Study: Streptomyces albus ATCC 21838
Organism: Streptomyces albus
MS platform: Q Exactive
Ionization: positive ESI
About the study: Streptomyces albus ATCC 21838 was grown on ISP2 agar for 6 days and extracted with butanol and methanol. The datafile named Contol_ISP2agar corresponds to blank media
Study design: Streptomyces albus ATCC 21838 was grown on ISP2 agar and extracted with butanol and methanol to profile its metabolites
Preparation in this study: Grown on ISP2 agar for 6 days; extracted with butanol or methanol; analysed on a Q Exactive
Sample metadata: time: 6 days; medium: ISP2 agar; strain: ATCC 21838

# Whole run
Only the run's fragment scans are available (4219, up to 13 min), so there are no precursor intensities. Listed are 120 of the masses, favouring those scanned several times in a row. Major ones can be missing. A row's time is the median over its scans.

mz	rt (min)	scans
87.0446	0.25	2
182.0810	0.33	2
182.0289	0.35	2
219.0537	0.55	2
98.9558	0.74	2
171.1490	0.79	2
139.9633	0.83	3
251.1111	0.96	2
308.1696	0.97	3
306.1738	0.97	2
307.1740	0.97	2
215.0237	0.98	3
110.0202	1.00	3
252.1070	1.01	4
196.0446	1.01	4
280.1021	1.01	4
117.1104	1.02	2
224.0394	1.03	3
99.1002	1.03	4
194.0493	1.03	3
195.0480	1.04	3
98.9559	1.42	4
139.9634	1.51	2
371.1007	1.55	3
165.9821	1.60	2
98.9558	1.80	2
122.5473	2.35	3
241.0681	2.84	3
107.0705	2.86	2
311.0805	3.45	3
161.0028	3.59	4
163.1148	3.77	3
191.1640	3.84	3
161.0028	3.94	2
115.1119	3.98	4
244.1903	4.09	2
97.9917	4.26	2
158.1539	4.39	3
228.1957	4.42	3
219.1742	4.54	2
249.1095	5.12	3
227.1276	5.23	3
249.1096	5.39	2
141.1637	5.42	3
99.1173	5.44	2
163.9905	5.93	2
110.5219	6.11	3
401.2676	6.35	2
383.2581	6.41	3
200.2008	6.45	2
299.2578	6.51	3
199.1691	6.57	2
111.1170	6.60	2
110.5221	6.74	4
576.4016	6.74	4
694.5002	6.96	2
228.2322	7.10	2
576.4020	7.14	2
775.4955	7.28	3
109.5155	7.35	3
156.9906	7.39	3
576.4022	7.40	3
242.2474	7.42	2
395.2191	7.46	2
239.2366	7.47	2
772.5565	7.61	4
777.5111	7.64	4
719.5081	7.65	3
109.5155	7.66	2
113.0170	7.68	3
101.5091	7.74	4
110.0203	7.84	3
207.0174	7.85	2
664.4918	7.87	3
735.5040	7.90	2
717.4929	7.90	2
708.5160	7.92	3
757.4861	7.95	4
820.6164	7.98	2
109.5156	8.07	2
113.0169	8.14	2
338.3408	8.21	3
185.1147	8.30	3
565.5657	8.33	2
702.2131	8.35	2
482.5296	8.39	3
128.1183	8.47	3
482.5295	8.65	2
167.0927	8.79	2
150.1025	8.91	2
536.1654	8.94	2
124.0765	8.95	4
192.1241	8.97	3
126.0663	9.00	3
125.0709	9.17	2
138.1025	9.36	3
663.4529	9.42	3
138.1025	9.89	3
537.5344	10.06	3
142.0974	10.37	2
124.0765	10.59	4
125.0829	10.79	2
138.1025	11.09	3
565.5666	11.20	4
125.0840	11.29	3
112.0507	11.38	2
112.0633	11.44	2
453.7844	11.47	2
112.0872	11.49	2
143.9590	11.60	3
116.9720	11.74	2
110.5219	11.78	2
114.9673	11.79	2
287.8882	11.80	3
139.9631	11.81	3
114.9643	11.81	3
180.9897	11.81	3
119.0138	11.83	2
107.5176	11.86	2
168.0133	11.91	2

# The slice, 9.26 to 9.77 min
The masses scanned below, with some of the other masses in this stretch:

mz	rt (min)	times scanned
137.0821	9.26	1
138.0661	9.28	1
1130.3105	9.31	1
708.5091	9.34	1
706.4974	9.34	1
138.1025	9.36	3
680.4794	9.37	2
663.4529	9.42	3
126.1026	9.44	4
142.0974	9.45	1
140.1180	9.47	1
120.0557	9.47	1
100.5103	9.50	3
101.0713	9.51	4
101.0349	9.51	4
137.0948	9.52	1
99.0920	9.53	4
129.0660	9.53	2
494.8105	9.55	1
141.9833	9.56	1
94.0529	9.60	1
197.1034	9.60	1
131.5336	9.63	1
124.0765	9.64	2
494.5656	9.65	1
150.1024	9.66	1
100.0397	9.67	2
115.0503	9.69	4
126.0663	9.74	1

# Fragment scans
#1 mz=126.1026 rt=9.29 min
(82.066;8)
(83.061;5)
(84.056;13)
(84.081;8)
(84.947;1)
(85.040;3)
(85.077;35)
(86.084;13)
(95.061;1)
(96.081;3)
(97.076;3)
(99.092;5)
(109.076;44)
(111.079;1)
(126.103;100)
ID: Ion formula C6H12N3+; adduct and structure open. Class: Organonitrogen compounds.
Fragment ions: 126.103 C6H12N3+ (precursor) | 109.076 C6H9N2+ | 99.092 C5H11N2+ | 97.076 C5H9N2+ | 85.077 C4H9N2+ | 84.081 C5H10N+ | 84.056 C3H6N3+ | 83.061 C4H7N2+ | 82.066 C5H8N+

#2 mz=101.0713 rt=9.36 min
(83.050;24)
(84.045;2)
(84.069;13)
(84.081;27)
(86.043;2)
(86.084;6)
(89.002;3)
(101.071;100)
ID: Low-mass fragments fit 84.045 C4H6NO+.

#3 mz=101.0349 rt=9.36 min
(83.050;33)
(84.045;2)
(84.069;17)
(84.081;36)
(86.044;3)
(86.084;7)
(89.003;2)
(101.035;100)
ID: Best ion formula, uncertain: C3H5N2O2+. A better scan would help confirm this.

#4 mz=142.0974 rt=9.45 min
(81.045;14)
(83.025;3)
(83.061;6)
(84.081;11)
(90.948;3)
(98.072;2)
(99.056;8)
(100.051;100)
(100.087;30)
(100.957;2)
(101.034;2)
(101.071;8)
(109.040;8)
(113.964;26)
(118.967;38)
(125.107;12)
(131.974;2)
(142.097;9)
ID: C6H12N3O+; most likely C6H11N3O as [M+H]+. No structure assigned.
Fragment ions: 142.097 C6H12N3O+ (precursor) | 101.071 C4H9N2O+ | 100.087 C4H10N3+ | 100.051 C3H6N3O+ | 99.056 C4H7N2O+ | 84.081 C5H10N+ | 83.061 C4H7N2+ | 81.045 C4H5N2+

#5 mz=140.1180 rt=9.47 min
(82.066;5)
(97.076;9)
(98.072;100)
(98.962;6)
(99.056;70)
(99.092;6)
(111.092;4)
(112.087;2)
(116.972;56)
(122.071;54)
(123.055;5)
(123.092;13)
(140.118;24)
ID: Ion formula C7H14N3+; adduct and structure open.

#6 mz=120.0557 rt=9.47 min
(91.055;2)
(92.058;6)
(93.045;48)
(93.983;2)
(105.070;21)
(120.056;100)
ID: C6H6N3+; most likely C6H5N3 as [M+H]+. No structure assigned.
Fragment ions: 120.056 C6H6N3+ (precursor) | 93.045 C5H5N2+
Possible structures for C6H5N3 [M+H]+ (probability): 5% 1H-imidazo[4,5-b]pyridine, c1cnc2nc[nH]c2c1 | 4% 7H-pyrrolo[2,3-d]pyrimidine, c1ncc2cc[nH]c2n1 | 3% Pyrazolopyrimidine, c1cnc2ccnn2c1 | 88% something else

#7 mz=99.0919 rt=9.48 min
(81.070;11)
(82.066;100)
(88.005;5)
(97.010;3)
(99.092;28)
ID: Best ion formula, uncertain: C5H11N2+.
Fragment ions: 99.092 C5H11N2+ (precursor) | 82.066 C5H8N+

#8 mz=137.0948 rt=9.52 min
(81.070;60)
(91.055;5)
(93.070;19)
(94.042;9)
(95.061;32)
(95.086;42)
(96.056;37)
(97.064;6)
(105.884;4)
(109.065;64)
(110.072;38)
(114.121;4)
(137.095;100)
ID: Precursor loses C2H4 to 109.065. Low-mass fragments fit 109.065 C7H9O+, 96.056 C4H6N3+, 95.086 C7H11+, 95.061 C5H7N2+, 93.070 C7H9+, 91.055 C7H7+, 81.070 C6H9+.

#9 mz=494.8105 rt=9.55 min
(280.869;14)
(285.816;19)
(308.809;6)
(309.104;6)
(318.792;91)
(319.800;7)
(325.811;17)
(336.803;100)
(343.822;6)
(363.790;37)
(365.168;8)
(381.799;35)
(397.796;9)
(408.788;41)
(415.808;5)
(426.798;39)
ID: Likely inorganic or metal-containing ion.

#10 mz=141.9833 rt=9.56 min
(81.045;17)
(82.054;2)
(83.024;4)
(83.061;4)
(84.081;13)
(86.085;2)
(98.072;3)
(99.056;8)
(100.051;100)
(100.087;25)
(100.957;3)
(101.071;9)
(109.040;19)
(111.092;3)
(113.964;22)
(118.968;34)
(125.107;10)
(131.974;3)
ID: Unassigned.

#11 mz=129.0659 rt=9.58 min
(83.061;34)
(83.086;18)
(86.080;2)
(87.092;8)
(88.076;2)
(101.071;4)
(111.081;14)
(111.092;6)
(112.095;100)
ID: Best ion formula, uncertain: C5H9N2O2+. Much of the strong signal is not assigned to this ion.

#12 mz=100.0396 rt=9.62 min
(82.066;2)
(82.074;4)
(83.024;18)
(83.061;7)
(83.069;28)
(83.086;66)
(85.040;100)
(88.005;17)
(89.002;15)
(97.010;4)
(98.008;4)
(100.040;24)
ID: No confident match or formula.

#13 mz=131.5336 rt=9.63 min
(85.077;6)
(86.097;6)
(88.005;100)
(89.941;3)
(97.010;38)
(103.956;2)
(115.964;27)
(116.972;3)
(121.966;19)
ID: No annotation.

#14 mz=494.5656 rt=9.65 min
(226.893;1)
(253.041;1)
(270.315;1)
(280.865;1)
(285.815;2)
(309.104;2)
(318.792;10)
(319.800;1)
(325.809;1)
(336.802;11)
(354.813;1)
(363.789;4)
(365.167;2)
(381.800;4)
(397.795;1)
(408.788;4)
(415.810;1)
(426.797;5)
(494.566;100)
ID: Likely inorganic or metal-containing ion.

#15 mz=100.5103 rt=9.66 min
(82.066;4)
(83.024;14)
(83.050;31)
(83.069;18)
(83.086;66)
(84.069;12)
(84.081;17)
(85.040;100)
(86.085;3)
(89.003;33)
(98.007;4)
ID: No confident match or formula.

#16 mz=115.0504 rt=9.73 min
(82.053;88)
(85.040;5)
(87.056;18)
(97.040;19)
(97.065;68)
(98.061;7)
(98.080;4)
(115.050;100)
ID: Best ion formula, uncertain: C4H7N2O2+.

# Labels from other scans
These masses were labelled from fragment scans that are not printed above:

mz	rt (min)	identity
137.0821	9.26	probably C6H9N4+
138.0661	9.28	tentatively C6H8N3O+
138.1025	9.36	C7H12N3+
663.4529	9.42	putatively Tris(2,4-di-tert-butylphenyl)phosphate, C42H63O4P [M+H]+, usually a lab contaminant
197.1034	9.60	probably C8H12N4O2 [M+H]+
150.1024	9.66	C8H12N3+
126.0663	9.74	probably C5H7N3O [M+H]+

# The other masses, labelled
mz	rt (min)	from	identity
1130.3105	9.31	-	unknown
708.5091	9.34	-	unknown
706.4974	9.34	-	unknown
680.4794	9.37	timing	probably [M+NH4]+ of the molecule that gives 663.4529 (putatively Tris(2,4-di-tert-butylphenyl)phosphate), usually a lab contaminant
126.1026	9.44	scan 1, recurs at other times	C6H12N3+ (perhaps background, or a peak's tail)
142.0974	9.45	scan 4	probably C6H11N3O [M+H]+
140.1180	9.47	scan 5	probably C7H14N3+
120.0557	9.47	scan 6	probably C6H5N3 [M+H]+
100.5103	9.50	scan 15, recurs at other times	unknown (perhaps background, or a peak's tail)
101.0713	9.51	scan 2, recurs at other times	unknown (perhaps background, or a peak's tail)
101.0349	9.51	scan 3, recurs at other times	tentatively C3H5N2O2+ (perhaps background, or a peak's tail)
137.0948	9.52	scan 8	unknown
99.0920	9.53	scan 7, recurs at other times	tentatively C5H11N2+ (perhaps background, or a peak's tail)
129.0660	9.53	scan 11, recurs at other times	tentatively C5H9N2O2+ (the spectrum may be mixed) (perhaps background, or a peak's tail)
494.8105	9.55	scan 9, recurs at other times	probably an inorganic or metal-containing ion (perhaps background, or a peak's tail)
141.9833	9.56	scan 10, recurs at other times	unknown (perhaps background, or a peak's tail)
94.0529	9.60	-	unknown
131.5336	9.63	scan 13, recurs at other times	unknown (perhaps background, or a peak's tail)
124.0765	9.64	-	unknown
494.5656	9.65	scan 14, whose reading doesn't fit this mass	unknown
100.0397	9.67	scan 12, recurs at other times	unknown (perhaps background, or a peak's tail)
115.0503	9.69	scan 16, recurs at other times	tentatively C4H7N2O2+ (perhaps background, or a peak's tail)

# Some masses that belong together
- At 9.42 min, 2 masses probably come from one molecule, putatively Tris(2,4-di-tert-butylphenyl)phosphate (C42H63O4P), usually a lab contaminant: 663.4529 [M+H]+ and 680.4794 [M+NH4]+.